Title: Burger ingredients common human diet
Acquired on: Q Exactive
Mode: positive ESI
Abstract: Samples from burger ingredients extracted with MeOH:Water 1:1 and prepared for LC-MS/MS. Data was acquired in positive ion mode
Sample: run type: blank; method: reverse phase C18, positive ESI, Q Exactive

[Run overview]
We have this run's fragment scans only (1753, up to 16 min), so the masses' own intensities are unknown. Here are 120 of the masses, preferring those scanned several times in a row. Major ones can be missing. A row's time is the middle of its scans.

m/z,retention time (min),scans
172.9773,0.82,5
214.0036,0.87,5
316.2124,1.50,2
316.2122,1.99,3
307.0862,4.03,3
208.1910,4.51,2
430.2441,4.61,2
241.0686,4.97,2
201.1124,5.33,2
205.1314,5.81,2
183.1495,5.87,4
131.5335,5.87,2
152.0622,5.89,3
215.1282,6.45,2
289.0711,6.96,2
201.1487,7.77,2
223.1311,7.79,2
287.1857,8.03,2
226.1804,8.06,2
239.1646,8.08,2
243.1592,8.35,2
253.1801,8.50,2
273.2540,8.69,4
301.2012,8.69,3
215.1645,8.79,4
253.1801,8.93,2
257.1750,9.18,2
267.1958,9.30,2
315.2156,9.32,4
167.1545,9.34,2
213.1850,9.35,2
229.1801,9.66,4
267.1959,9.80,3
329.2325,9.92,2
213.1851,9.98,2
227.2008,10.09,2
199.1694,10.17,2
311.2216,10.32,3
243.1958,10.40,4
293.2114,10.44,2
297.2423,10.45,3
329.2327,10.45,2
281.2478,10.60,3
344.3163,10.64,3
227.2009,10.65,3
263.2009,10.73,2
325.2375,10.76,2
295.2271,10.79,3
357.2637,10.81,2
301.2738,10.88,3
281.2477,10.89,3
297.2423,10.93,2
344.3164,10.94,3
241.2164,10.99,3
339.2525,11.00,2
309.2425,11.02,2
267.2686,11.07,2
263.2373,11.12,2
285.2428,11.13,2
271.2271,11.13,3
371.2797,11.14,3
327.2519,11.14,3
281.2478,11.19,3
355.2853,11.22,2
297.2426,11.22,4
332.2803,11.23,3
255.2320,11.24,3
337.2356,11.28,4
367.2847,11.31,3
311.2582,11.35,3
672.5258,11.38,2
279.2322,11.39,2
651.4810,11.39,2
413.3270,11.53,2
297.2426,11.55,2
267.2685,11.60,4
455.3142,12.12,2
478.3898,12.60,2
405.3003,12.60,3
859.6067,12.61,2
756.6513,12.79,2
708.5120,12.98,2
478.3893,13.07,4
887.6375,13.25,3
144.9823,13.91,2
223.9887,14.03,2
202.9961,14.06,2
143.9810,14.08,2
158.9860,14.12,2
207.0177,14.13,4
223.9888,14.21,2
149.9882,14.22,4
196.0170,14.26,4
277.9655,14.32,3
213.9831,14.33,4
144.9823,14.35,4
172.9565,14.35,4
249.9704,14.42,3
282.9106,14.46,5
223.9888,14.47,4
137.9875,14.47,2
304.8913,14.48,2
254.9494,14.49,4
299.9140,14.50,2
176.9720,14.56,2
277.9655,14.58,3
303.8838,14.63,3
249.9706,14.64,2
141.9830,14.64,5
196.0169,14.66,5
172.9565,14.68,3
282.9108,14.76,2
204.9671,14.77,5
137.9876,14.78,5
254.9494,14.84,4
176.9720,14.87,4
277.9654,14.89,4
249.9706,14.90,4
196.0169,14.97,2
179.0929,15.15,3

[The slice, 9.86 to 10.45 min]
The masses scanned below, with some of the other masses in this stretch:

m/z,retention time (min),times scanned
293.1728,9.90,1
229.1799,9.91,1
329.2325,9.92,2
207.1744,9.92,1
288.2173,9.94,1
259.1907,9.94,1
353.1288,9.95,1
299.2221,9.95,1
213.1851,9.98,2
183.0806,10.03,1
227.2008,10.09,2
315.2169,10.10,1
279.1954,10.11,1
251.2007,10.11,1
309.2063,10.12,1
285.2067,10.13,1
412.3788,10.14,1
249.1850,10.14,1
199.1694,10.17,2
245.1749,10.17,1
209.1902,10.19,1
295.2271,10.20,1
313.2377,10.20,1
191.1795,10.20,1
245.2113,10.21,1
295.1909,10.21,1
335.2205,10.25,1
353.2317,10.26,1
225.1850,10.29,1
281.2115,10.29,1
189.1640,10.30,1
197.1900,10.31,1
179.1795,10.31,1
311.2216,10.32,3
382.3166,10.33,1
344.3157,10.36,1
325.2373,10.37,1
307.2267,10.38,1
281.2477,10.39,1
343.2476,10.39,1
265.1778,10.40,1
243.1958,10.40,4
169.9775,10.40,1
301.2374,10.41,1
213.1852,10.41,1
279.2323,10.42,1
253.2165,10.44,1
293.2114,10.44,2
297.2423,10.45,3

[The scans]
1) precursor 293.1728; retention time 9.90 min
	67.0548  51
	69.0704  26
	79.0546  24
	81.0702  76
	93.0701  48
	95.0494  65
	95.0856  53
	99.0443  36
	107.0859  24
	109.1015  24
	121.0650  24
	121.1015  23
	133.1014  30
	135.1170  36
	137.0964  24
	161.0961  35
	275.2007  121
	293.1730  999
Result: C15H26NaO4+; most likely C15H26O4 as [M+Na]+. No structure assigned. Confidence 0.72.
Fragment ions:
- m/z 67.0548 C5H7+
- m/z 69.0704 C5H9+
- m/z 79.0546 C6H7+
- m/z 81.0702 C6H9+
- m/z 93.0701 C7H9+
- m/z 95.0494 C6H7O+
- m/z 95.0856 C7H11+
- m/z 99.0443 C5H7O2+
- m/z 107.0859 C8H11+
- m/z 109.1015 C8H13+
- m/z 121.0650 C8H9O+
- m/z 133.1014 C10H13+
- m/z 135.1170 C10H15+
- m/z 137.0964 C9H13O+
- m/z 161.0961 C11H13O+
- m/z 293.1730 C15H26NaO4+ (precursor)

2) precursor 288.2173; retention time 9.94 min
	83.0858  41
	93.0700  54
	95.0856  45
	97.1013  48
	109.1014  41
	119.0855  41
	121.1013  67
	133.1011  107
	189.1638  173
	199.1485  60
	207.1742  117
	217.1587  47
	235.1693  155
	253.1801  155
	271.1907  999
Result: Elutes with scan 1, and together they fit one molecule, C15H26O4, as [M+Na]+ there and [M+NH4]+ here. That would make the ion C15H30NO4+.
Fragment ions:
- m/z 83.0858 C6H11+
- m/z 93.0700 C7H9+
- m/z 95.0856 C7H11+
- m/z 97.1013 C7H13+
- m/z 109.1014 C8H13+
- m/z 119.0855 C9H11+
- m/z 133.1011 C10H13+
- m/z 189.1638 C14H21+
- m/z 207.1742 C14H23O+
- m/z 217.1587 C15H21O+
- m/z 235.1693 C15H23O2+ (loss of 2 H2O + NH3)
- m/z 253.1801 C15H25O3+ (loss of H2O + NH3)
- m/z 271.1907 C15H27O4+ (loss of NH3)

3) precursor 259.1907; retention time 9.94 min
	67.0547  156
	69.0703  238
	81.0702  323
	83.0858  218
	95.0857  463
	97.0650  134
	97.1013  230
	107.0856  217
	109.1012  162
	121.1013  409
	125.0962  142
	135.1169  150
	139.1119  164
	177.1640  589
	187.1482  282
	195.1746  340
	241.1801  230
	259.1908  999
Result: Likely Tetradecanedioic acid, O=C(O)CCCCCCCCCCCCC(=O)O or a close isomer (C14H26O4, [M+H]+). Confidence 0.71. Likely class: Fatty Acyls.
Fragment ions:
- m/z 67.0547 C5H7+
- m/z 69.0703 C5H9+
- m/z 81.0702 C6H9+
- m/z 83.0858 C6H11+
- m/z 95.0857 C7H11+
- m/z 97.0650 C6H9O+
- m/z 97.1013 C7H13+
- m/z 107.0856 C8H11+
- m/z 109.1012 C8H13+
- m/z 125.0962 C8H13O+
- m/z 135.1169 C10H15+
- m/z 139.1119 C9H15O+
- m/z 177.1640 C13H21+
- m/z 187.1482 C14H19+
- m/z 195.1746 C13H23O+ (loss of CH2O2 + H2O)
- m/z 241.1801 C14H25O3+ (loss of H2O)
- m/z 259.1908 C14H27O4+ (precursor)

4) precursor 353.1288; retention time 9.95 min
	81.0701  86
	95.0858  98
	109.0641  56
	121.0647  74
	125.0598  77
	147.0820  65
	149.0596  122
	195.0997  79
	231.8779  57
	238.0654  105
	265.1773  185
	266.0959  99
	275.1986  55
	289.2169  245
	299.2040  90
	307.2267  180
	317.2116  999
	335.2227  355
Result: Small ions: 125.0598 C7H9O2+, 121.0647 C8H9O+, 95.0858 C7H11+, 81.0701 C6H9+. No confident formula. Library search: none.

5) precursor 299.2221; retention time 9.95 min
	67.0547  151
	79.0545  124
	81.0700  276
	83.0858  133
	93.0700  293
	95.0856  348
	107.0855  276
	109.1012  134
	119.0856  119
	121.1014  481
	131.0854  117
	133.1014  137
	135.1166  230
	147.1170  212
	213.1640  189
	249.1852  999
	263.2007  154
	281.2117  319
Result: Ion formula C17H31O4+; adduct and structure open. Confidence 1.00.
Fragment ions:
- m/z 67.0547 C5H7+
- m/z 79.0545 C6H7+
- m/z 81.0700 C6H9+
- m/z 83.0858 C6H11+
- m/z 93.0700 C7H9+
- m/z 95.0856 C7H11+
- m/z 107.0855 C8H11+
- m/z 109.1012 C8H13+
- m/z 119.0856 C9H11+
- m/z 131.0854 C10H11+
- m/z 133.1014 C10H13+
- m/z 135.1166 C10H15+
- m/z 147.1170 C11H15+
- m/z 213.1640 C16H21+
- m/z 249.1852 C16H25O2+
- m/z 263.2007 C17H27O2+ (loss of 2 H2O)
- m/z 281.2117 C17H29O3+ (loss of H2O)

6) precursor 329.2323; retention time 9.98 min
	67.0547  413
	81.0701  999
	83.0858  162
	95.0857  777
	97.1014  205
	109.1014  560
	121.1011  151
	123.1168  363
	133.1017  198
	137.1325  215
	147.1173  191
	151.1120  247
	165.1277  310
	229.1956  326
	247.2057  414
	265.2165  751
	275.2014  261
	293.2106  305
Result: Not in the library, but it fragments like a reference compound (O=C(O)CCCCCCCCCCC(=O)CCCCC(=O)O) offset by +14.0157 = +CH2. That gives C18H32O5 ([M+H]+). Likely change: one more CH2 (methylated form or homolog). The link is tentative.
Fragment ions:
- m/z 67.0547 C5H7+
- m/z 81.0701 C6H9+
- m/z 83.0858 C6H11+
- m/z 95.0857 C7H11+
- m/z 97.1014 C7H13+
- m/z 109.1014 C8H13+
- m/z 123.1168 C9H15+
- m/z 133.1017 C10H13+
- m/z 137.1325 C10H17+
- m/z 147.1173 C11H15+
- m/z 151.1120 C10H15O+
- m/z 165.1277 C11H17O+
- m/z 229.1956 C17H25+
- m/z 247.2057 C17H27O+
- m/z 265.2165 C17H29O2+ (loss of CH2O2 + H2O)
- m/z 275.2014 C18H27O2+ (loss of 3 H2O)
- m/z 293.2106 C18H29O3+ (loss of 2 H2O)

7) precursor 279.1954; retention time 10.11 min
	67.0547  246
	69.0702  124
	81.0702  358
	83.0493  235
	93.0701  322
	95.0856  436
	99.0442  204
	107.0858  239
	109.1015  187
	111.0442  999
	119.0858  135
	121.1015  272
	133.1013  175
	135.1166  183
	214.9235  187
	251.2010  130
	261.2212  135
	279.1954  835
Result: Ion formula C17H27O3+; adduct and structure open. Confidence 0.99.
Fragment ions:
- m/z 67.0547 C5H7+
- m/z 69.0702 C5H9+
- m/z 81.0702 C6H9+
- m/z 83.0493 C5H7O+
- m/z 93.0701 C7H9+
- m/z 95.0856 C7H11+
- m/z 99.0442 C5H7O2+
- m/z 107.0858 C8H11+
- m/z 109.1015 C8H13+
- m/z 111.0442 C6H7O2+
- m/z 119.0858 C9H11+
- m/z 133.1013 C10H13+
- m/z 135.1166 C10H15+
- m/z 251.2010 C16H27O2+ (loss of CO)
- m/z 279.1954 C17H27O3+ (precursor)

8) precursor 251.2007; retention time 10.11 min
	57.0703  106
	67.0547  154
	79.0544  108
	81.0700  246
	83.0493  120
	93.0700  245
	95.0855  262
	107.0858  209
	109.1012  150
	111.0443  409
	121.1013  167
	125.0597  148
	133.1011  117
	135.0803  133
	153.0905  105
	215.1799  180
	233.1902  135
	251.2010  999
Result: Ion formula C16H27O2+; adduct and structure open. Confidence 1.00.
Fragment ions:
- m/z 57.0703 C4H9+
- m/z 67.0547 C5H7+
- m/z 79.0544 C6H7+
- m/z 81.0700 C6H9+
- m/z 83.0493 C5H7O+
- m/z 93.0700 C7H9+
- m/z 95.0855 C7H11+
- m/z 107.0858 C8H11+
- m/z 109.1012 C8H13+
- m/z 111.0443 C6H7O2+
- m/z 125.0597 C7H9O2+
- m/z 133.1011 C10H13+
- m/z 135.0803 C9H11O+
- m/z 153.0905 C9H13O2+ (loss of C7H14)
- m/z 215.1799 C16H23+ (loss of 2 H2O)
- m/z 233.1902 C16H25O+ (loss of H2O)
- m/z 251.2010 C16H27O2+ (precursor)

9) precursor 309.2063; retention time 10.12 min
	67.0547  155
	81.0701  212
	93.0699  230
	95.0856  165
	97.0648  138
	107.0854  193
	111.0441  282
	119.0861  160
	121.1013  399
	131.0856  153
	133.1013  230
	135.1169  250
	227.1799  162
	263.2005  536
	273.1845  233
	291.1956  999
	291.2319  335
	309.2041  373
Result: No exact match. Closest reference: FA 18:2;O3 ([M+H-2H2O]+ 293.2111), shifted by +15.9949 (+O). That gives C18H29O4+. Most simply an extra oxygen (hydroxylated or oxidized form), position undetermined. The scaffold is a hypothesis.
Fragment ions:
- m/z 67.0547 C5H7+
- m/z 81.0701 C6H9+
- m/z 93.0699 C7H9+
- m/z 95.0856 C7H11+
- m/z 97.0648 C6H9O+
- m/z 107.0854 C8H11+
- m/z 111.0441 C6H7O2+
- m/z 119.0861 C9H11+
- m/z 131.0856 C10H11+
- m/z 133.1013 C10H13+
- m/z 135.1169 C10H15+
- m/z 263.2005 C17H27O2+ (loss of CH2O2)
- m/z 273.1845 C18H25O2+ (loss of 2 H2O)
- m/z 291.1956 C18H27O3+ (loss of H2O)
- m/z 309.2041 C18H29O4+ (precursor)

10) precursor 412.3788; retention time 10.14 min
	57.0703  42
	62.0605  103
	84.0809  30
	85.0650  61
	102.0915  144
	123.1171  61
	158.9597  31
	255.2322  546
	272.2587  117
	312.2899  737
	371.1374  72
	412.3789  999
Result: C25H50NO3+; most likely C25H49NO3 as [M+H]+. No structure assigned. Confidence 0.88. Likely class: Fatty Acyls.
Possible structures for C25H49NO3 [M+H]+ (probability):
- 18% CCCCCCCCCCCCCC(=O)OCCN1C(C)(C)CC(O)CC1(C)C (in silico)
- 82% none of these
Fragment ions:
- m/z 57.0703 C4H9+
- m/z 62.0605 C2H8NO+
- m/z 84.0809 C5H10N+
- m/z 85.0650 C5H9O+
- m/z 102.0915 C5H12NO+
- m/z 123.1171 C9H15+
- m/z 255.2322 C16H31O2+
- m/z 272.2587 C16H34NO2+
- m/z 312.2899 C19H38NO2+
- m/z 412.3789 C25H50NO3+ (precursor)

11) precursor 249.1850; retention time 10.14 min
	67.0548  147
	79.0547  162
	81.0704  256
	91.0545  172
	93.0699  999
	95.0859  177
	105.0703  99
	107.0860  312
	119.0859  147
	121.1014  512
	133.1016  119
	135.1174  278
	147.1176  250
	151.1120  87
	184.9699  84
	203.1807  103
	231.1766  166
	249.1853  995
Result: Ion formula C16H25O2+; adduct and structure open. Confidence 1.00.
Fragment ions:
- m/z 67.0548 C5H7+
- m/z 79.0547 C6H7+
- m/z 81.0704 C6H9+
- m/z 91.0545 C7H7+
- m/z 93.0699 C7H9+
- m/z 95.0859 C7H11+
- m/z 105.0703 C8H9+
- m/z 107.0860 C8H11+
- m/z 119.0859 C9H11+
- m/z 133.1016 C10H13+
- m/z 135.1174 C10H15+
- m/z 147.1176 C11H15+
- m/z 151.1120 C10H15O+ (loss of C6H10O)
- m/z 203.1807 C15H23+ (loss of CH2O2)
- m/z 249.1853 C16H25O2+ (precursor)

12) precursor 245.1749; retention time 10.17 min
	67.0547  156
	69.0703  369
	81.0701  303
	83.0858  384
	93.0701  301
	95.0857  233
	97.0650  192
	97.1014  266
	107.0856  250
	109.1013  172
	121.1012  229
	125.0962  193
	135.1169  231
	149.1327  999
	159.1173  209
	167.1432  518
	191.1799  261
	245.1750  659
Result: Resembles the [M+H]+ spectrum of Dodecanedioic acid (O=C(O)CCCCCCCCCCC(=O)O, m/z 231.1591); the precursor differs by +CH2. Formula C13H24O4, [M+H]+. Likely change: one more CH2 (methylated form or homolog). Treat the relationship as a lead only.
Fragment ions:
- m/z 67.0547 C5H7+
- m/z 69.0703 C5H9+
- m/z 81.0701 C6H9+
- m/z 83.0858 C6H11+
- m/z 93.0701 C7H9+
- m/z 95.0857 C7H11+
- m/z 97.0650 C6H9O+
- m/z 97.1014 C7H13+
- m/z 107.0856 C8H11+
- m/z 109.1013 C8H13+
- m/z 125.0962 C8H13O+
- m/z 135.1169 C10H15+
- m/z 149.1327 C11H17+
- m/z 159.1173 C12H15+
- m/z 167.1432 C11H19O+ (loss of C2H6O3)
- m/z 245.1750 C13H25O4+ (precursor)

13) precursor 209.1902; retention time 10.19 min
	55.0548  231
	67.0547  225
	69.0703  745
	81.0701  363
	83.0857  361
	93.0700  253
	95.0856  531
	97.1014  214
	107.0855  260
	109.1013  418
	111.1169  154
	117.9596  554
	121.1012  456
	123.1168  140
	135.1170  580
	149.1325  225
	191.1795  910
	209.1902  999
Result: Ion formula C14H25O+; adduct and structure open. Confidence 1.00.
Fragment ions:
- m/z 55.0548 C4H7+
- m/z 67.0547 C5H7+
- m/z 69.0703 C5H9+
- m/z 81.0701 C6H9+
- m/z 83.0857 C6H11+
- m/z 93.0700 C7H9+
- m/z 95.0856 C7H11+
- m/z 97.1014 C7H13+
- m/z 107.0855 C8H11+
- m/z 109.1013 C8H13+
- m/z 111.1169 C8H15+ (loss of C6H10O)
- m/z 123.1168 C9H15+ (loss of C5H10O)
- m/z 135.1170 C10H15+ (loss of C4H10O)
- m/z 149.1325 C11H17+ (loss of C3H8O)
- m/z 191.1795 C14H23+ (loss of H2O)
- m/z 209.1902 C14H25O+ (precursor)

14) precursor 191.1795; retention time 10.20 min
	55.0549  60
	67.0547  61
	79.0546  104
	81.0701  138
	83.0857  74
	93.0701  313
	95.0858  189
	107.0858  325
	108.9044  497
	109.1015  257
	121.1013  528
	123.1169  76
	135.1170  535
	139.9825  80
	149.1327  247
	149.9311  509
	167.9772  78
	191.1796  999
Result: Ion formula C14H23+; adduct and structure open. Confidence 0.95.
Fragment ions:
- m/z 55.0549 C4H7+
- m/z 67.0547 C5H7+
- m/z 79.0546 C6H7+
- m/z 81.0701 C6H9+
- m/z 83.0857 C6H11+
- m/z 93.0701 C7H9+ (loss of C7H14)
- m/z 95.0858 C7H11+ (loss of C7H12)
- m/z 107.0858 C8H11+ (loss of C6H12)
- m/z 109.1015 C8H13+ (loss of C6H10)
- m/z 123.1169 C9H15+ (loss of C5H8)
- m/z 135.1170 C10H15+ (loss of C4H8)
- m/z 149.1327 C11H17+ (loss of C3H6)
- m/z 191.1796 C14H23+ (precursor)

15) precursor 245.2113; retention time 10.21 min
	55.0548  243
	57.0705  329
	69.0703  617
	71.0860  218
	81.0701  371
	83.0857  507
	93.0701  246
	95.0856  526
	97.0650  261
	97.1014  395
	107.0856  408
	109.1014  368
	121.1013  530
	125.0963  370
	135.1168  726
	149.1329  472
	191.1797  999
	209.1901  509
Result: C14H29O3+; most likely C14H28O3 as [M+H]+. No structure assigned. Confidence 0.98.
Possible structures for C14H28O3 [M+H]+ (probability):
- 18% 14-hydroxytetradecanoate, O=C(O)CCCCCCCCCCCCCO
- 6% hydroxytetradecanoate, CCCCCCCCCCCC(O)CC(=O)O
- 76% none of these
Fragment ions:
- m/z 55.0548 C4H7+
- m/z 57.0705 C4H9+
- m/z 69.0703 C5H9+
- m/z 71.0860 C5H11+
- m/z 81.0701 C6H9+
- m/z 83.0857 C6H11+
- m/z 93.0701 C7H9+
- m/z 95.0856 C7H11+
- m/z 97.0650 C6H9O+
- m/z 97.1014 C7H13+
- m/z 107.0856 C8H11+
- m/z 109.1014 C8H13+
- m/z 125.0963 C8H13O+
- m/z 149.1329 C11H17+
- m/z 191.1797 C14H23+ (loss of 3 H2O)
- m/z 209.1901 C14H25O+ (loss of 2 H2O)

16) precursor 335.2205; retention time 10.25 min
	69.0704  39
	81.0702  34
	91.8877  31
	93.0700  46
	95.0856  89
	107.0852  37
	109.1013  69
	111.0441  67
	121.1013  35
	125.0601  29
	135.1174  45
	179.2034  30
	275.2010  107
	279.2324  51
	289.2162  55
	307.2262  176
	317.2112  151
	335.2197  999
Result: Tentative composition C18H32NaO4+. Another ion of the same compound would help confirm this. Confidence 0.74.
Fragment ions:
- m/z 69.0704 C5H9+
- m/z 81.0702 C6H9+
- m/z 93.0700 C7H9+
- m/z 95.0856 C7H11+
- m/z 107.0852 C8H11+
- m/z 109.1013 C8H13+
- m/z 111.0441 C6H7O2+
- m/z 125.0601 C7H9O2+
- m/z 135.1174 C10H15+
- m/z 275.2010 C18H27O2+
- m/z 335.2197 C18H32NaO4+ (precursor)

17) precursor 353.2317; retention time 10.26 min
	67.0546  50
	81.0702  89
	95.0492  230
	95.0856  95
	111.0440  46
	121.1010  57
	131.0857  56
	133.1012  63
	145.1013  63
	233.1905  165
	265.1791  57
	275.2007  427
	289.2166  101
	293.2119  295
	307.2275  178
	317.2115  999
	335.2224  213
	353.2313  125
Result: Tentative composition C20H33O5+. Confidence 0.90.
Fragment ions:
- m/z 67.0546 C5H7+
- m/z 81.0702 C6H9+
- m/z 95.0492 C6H7O+
- m/z 95.0856 C7H11+
- m/z 111.0440 C6H7O2+
- m/z 131.0857 C10H11+
- m/z 133.1012 C10H13+
- m/z 145.1013 C11H13+
- m/z 233.1905 C16H25O+
- m/z 275.2007 C18H27O2+ (loss of C2H6O3)
- m/z 289.2166 C19H29O2+ (loss of CH2O2 + H2O)
- m/z 293.2119 C18H29O3+ (loss of C2H4O2)
- m/z 307.2275 C19H31O3+ (loss of CH2O2)
- m/z 317.2115 C20H29O3+ (loss of 2 H2O)
- m/z 335.2224 C20H31O4+ (loss of H2O)
- m/z 353.2313 C20H33O5+ (precursor)

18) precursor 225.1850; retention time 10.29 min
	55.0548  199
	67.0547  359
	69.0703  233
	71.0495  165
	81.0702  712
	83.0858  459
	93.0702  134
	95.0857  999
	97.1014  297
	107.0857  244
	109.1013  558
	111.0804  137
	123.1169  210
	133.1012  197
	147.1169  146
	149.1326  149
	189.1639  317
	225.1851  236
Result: Ion formula C14H25O2+; adduct and structure open. Confidence 1.00.
Fragment ions:
- m/z 55.0548 C4H7+
- m/z 67.0547 C5H7+
- m/z 69.0703 C5H9+
- m/z 71.0495 C4H7O+
- m/z 81.0702 C6H9+
- m/z 83.0858 C6H11+
- m/z 93.0702 C7H9+
- m/z 95.0857 C7H11+
- m/z 97.1014 C7H13+
- m/z 107.0857 C8H11+
- m/z 109.1013 C8H13+
- m/z 111.0804 C7H11O+
- m/z 123.1169 C9H15+
- m/z 147.1169 C11H15+
- m/z 149.1326 C11H17+ (loss of C3H8O2)
- m/z 189.1639 C14H21+ (loss of 2 H2O)
- m/z 225.1851 C14H25O2+ (precursor)

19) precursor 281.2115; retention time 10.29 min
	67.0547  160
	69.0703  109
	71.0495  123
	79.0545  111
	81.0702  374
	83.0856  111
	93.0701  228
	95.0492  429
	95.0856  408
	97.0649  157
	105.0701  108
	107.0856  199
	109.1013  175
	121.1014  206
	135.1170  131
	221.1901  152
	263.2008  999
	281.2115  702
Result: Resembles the [M+H-2H2O]+ spectrum of FA 18:2;O3 (m/z 293.2111); the precursor differs by -C. Ion formula C17H29O3+. Treat the relationship as a lead only.
Fragment ions:
- m/z 67.0547 C5H7+
- m/z 69.0703 C5H9+
- m/z 79.0545 C6H7+
- m/z 81.0702 C6H9+
- m/z 83.0856 C6H11+
- m/z 93.0701 C7H9+
- m/z 95.0492 C6H7O+
- m/z 95.0856 C7H11+
- m/z 97.0649 C6H9O+
- m/z 105.0701 C8H9+
- m/z 107.0856 C8H11+
- m/z 109.1013 C8H13+
- m/z 135.1170 C10H15+
- m/z 263.2008 C17H27O2+ (loss of H2O)
- m/z 281.2115 C17H29O3+ (precursor)

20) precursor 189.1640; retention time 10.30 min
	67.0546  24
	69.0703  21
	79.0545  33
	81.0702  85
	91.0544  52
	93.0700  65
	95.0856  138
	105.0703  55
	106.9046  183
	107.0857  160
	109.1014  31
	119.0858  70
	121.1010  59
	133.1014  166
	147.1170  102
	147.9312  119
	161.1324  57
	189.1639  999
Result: Ion formula C14H21+; adduct and structure open. Confidence 1.00.
Fragment ions:
- m/z 67.0546 C5H7+
- m/z 69.0703 C5H9+
- m/z 79.0545 C6H7+
- m/z 81.0702 C6H9+
- m/z 91.0544 C7H7+ (loss of C7H14)
- m/z 93.0700 C7H9+ (loss of C7H12)
- m/z 95.0856 C7H11+ (loss of C7H10)
- m/z 105.0703 C8H9+ (loss of C6H12)
- m/z 107.0857 C8H11+ (loss of C6H10)
- m/z 109.1014 C8H13+ (loss of C6H8)
- m/z 119.0858 C9H11+ (loss of C5H10)
- m/z 133.1014 C10H13+ (loss of C4H8)
- m/z 147.1170 C11H15+ (loss of C3H6)
- m/z 161.1324 C12H17+ (loss of C2H4)
- m/z 189.1639 C14H21+ (precursor)

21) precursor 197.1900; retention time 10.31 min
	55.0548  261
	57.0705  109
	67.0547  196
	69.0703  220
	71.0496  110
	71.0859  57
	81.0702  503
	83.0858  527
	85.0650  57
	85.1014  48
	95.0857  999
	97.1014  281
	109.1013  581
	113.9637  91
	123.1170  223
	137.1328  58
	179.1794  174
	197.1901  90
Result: Ion formula C13H25O+; adduct and structure open. Confidence 0.92.
Fragment ions:
- m/z 55.0548 C4H7+
- m/z 57.0705 C4H9+
- m/z 67.0547 C5H7+
- m/z 69.0703 C5H9+
- m/z 71.0496 C4H7O+
- m/z 71.0859 C5H11+
- m/z 81.0702 C6H9+
- m/z 83.0858 C6H11+
- m/z 85.0650 C5H9O+
- m/z 85.1014 C6H13+
- m/z 95.0857 C7H11+
- m/z 97.1014 C7H13+
- m/z 109.1013 C8H13+ (loss of C5H12O)
- m/z 123.1170 C9H15+ (loss of C4H10O)
- m/z 137.1328 C10H17+ (loss of C3H8O)
- m/z 179.1794 C13H23+ (loss of H2O)
- m/z 197.1901 C13H25O+ (precursor)

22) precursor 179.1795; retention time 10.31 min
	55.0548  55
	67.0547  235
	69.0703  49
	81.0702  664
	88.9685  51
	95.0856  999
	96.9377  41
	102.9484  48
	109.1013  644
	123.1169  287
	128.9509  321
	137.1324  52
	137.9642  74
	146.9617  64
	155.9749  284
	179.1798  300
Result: Ion formula C13H23+; adduct and structure open. Confidence 1.00.
Fragment ions:
- m/z 55.0548 C4H7+
- m/z 67.0547 C5H7+
- m/z 69.0703 C5H9+
- m/z 81.0702 C6H9+ (loss of C7H14)
- m/z 95.0856 C7H11+ (loss of C6H12)
- m/z 109.1013 C8H13+ (loss of C5H10)
- m/z 123.1169 C9H15+ (loss of C4H8)
- m/z 137.1324 C10H17+ (loss of C3H6)
- m/z 179.1798 C13H23+ (precursor)

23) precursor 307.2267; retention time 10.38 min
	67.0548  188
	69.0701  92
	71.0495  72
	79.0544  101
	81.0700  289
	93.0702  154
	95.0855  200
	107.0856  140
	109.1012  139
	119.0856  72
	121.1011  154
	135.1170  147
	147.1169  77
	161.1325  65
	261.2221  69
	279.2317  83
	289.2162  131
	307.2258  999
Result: Ion formula C19H31O3+; adduct and structure open. Confidence 1.00.
Fragment ions:
- m/z 67.0548 C5H7+
- m/z 69.0701 C5H9+
- m/z 71.0495 C4H7O+
- m/z 79.0544 C6H7+
- m/z 81.0700 C6H9+
- m/z 93.0702 C7H9+
- m/z 95.0855 C7H11+
- m/z 107.0856 C8H11+
- m/z 109.1012 C8H13+
- m/z 119.0856 C9H11+
- m/z 135.1170 C10H15+
- m/z 147.1169 C11H15+
- m/z 161.1325 C12H17+
- m/z 261.2221 C18H29O+ (loss of CH2O2)
- m/z 279.2317 C18H31O2+ (loss of CO)
- m/z 289.2162 C19H29O2+ (loss of H2O)
- m/z 307.2258 C19H31O3+ (precursor)

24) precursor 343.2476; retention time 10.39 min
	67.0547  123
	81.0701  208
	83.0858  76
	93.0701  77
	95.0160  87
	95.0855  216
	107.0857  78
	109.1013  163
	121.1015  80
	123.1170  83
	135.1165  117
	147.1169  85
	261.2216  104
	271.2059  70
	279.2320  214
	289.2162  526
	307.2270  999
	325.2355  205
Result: C19H35O5+; most likely C19H34O5 as [M+H]+. No structure assigned. Confidence 0.80.
Possible structures for C19H34O5 [M+H]+ (probability):
- 7% 8-oxononadecanedioic acid, O=C(O)CCCCCCCCCCC(=O)CCCCCCC(=O)O
- 7% 10-oxononadecanedioic acid, O=C(O)CCCCCCCCC(=O)CCCCCCCCC(=O)O (in silico)
- 3% 2,2,14,14-tetramethyl-8-oxopentadecanedioic acid, CC(C)(CCCCCC(=O)CCCCCC(C)(C)C(=O)O)C(=O)O
- 83% none of these
Fragment ions:
- m/z 67.0547 C5H7+
- m/z 81.0701 C6H9+
- m/z 83.0858 C6H11+
- m/z 93.0701 C7H9+
- m/z 95.0855 C7H11+
- m/z 107.0857 C8H11+
- m/z 109.1013 C8H13+
- m/z 123.1170 C9H15+
- m/z 135.1165 C10H15+
- m/z 147.1169 C11H15+
- m/z 261.2216 C18H29O+
- m/z 271.2059 C19H27O+
- m/z 279.2320 C18H31O2+ (loss of CH2O2 + H2O)
- m/z 289.2162 C19H29O2+ (loss of 3 H2O)
- m/z 307.2270 C19H31O3+ (loss of 2 H2O)

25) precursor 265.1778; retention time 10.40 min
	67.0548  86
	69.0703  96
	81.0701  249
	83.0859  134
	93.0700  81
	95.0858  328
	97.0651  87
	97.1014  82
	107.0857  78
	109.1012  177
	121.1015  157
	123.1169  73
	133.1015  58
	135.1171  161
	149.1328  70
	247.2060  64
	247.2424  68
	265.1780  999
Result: Tentative composition C14H26NaO3+. Confidence 0.59.
Fragment ions:
- m/z 67.0548 C5H7+
- m/z 69.0703 C5H9+
- m/z 81.0701 C6H9+
- m/z 83.0859 C6H11+
- m/z 93.0700 C7H9+
- m/z 95.0858 C7H11+
- m/z 97.0651 C6H9O+
- m/z 97.1014 C7H13+
- m/z 107.0857 C8H11+
- m/z 109.1012 C8H13+
- m/z 123.1169 C9H15+
- m/z 133.1015 C10H13+
- m/z 135.1171 C10H15+
- m/z 149.1328 C11H17+
- m/z 265.1780 C14H26NaO3+ (precursor)

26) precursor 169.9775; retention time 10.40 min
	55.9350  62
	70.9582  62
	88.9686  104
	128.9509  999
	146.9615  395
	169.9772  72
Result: Likely inorganic or metal-containing ion. Confidence 0.80.

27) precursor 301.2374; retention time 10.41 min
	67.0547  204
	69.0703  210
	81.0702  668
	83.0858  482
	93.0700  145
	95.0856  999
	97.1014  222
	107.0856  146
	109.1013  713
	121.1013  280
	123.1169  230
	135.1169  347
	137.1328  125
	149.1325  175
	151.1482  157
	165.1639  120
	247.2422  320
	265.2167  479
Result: C17H33O4+; most likely C17H32O4 as [M+H]+. No structure assigned. Confidence 0.94.
Possible structures for C17H32O4 [M+H]+ (probability):
- 27% Heptadecanedioic acid, O=C(O)CCCCCCCCCCCCCCCC(=O)O
- 73% none of these
Fragment ions:
- m/z 67.0547 C5H7+
- m/z 69.0703 C5H9+
- m/z 81.0702 C6H9+
- m/z 83.0858 C6H11+
- m/z 93.0700 C7H9+
- m/z 95.0856 C7H11+
- m/z 97.1014 C7H13+
- m/z 107.0856 C8H11+
- m/z 109.1013 C8H13+
- m/z 123.1169 C9H15+
- m/z 135.1169 C10H15+
- m/z 137.1328 C10H17+
- m/z 149.1325 C11H17+
- m/z 151.1482 C11H19+
- m/z 165.1639 C12H21+
- m/z 265.2167 C17H29O2+ (loss of 2 H2O)

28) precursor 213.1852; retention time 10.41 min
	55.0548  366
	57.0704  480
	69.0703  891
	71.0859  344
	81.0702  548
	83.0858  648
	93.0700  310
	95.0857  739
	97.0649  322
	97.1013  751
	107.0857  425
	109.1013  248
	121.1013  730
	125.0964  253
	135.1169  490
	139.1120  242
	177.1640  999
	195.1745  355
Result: Ion formula C13H25O2+; adduct and structure open. Confidence 1.00.
Possible structures (probability):
- 4% 13-Hydroxytridecanoic acid, O=C(O)CCCCCCCCCCCCO as [M+H-H2O]+
- 4% delta-Tridecalactone, CCCCCCCCC1CCCC(=O)O1 as [M+H]+
- 3% 8-hydroxytridecanoic acid, CCCCCC(O)CCCCCCC(=O)O as [M+H-H2O]+
- 89% none of these
Fragment ions:
- m/z 55.0548 C4H7+
- m/z 57.0704 C4H9+
- m/z 69.0703 C5H9+
- m/z 71.0859 C5H11+
- m/z 81.0702 C6H9+
- m/z 83.0858 C6H11+
- m/z 93.0700 C7H9+
- m/z 95.0857 C7H11+
- m/z 97.0649 C6H9O+
- m/z 97.1013 C7H13+
- m/z 107.0857 C8H11+
- m/z 109.1013 C8H13+
- m/z 125.0964 C8H13O+ (loss of C5H12O)
- m/z 135.1169 C10H15+
- m/z 139.1120 C9H15O+ (loss of C4H10O)
- m/z 177.1640 C13H21+ (loss of 2 H2O)
- m/z 195.1745 C13H23O+ (loss of H2O)

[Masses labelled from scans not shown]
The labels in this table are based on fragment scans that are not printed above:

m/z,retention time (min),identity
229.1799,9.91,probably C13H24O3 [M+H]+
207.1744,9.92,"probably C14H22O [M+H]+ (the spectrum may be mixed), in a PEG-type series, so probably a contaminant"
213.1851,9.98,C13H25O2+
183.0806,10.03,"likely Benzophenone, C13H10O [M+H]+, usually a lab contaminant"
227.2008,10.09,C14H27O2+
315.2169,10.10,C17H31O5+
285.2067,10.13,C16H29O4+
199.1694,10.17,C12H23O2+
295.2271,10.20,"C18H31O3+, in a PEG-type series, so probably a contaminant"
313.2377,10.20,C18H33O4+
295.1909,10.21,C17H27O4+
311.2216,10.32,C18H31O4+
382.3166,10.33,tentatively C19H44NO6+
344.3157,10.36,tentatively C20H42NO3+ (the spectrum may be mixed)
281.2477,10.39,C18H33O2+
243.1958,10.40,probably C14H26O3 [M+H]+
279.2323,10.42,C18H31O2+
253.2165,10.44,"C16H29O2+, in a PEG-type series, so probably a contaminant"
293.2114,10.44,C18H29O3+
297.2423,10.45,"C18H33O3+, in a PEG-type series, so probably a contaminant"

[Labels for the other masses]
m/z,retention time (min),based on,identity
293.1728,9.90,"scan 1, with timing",probably [M+Na]+ of the molecule that gives 288.2173 (C15H26O4)
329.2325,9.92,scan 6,probably C18H32O5 [M+H]+
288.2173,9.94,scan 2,probably C15H26O4 [M+NH4]+
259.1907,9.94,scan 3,"likely Tetradecanedioic acid or an isomer, C14H26O4 [M+H]+"
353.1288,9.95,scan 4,no label
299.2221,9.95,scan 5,C17H31O4+
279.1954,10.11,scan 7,C17H27O3+
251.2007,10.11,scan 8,"C16H27O2+, in a PEG-type series, so probably a contaminant"
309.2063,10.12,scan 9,C18H29O4+
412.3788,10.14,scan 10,probably C25H49NO3 [M+H]+
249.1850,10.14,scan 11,C16H25O2+
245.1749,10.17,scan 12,probably C13H24O4 [M+H]+
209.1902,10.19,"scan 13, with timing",probably [M+H-2H2O]+ of the molecule that gives 245.2113 (C14H28O3)
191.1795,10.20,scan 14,C14H23+
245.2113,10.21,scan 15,probably C14H28O3 [M+H]+
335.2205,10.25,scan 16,tentatively C18H32NaO4+
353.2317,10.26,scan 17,tentatively C20H33O5+
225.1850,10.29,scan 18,C14H25O2+
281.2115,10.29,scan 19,C17H29O3+
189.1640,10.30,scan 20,C14H21+
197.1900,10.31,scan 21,C13H25O+
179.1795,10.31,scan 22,C13H23+
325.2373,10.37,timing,probably [M+H-H2O]+ of the molecule that gives 343.2476 (C19H34O5)
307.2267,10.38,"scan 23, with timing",probably [M+H-2H2O]+ of the molecule that gives 343.2476 (C19H34O5)
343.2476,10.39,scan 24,probably C19H34O5 [M+H]+
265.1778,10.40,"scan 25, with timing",probably [M+Na]+ of the molecule that gives 243.1958 (C14H26O3)
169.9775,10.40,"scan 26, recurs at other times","probably an inorganic or metal-containing ion (perhaps background, or a peak's tail)"
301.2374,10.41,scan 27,probably C17H32O4 [M+H]+
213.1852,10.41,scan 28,C13H25O2+

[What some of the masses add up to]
- At 9.94 min, 2 masses probably come from one molecule, C15H26O4: 288.2173 [M+NH4]+ and 293.1728 [M+Na]+.
- At 10.21 min, 2 masses probably come from one molecule, C14H28O3: 245.2113 [M+H]+ and 209.1902 [M+H-2H2O]+.
- At 10.39 min, 3 masses probably come from one molecule, C19H34O5: 343.2476 [M+H]+, 325.2373 [M+H-H2O]+ and 307.2267 [M+H-2H2O]+.
- At 10.40 min, 2 masses probably come from one molecule, C14H26O3: 243.1958 [M+H]+ and 265.1778 [M+Na]+.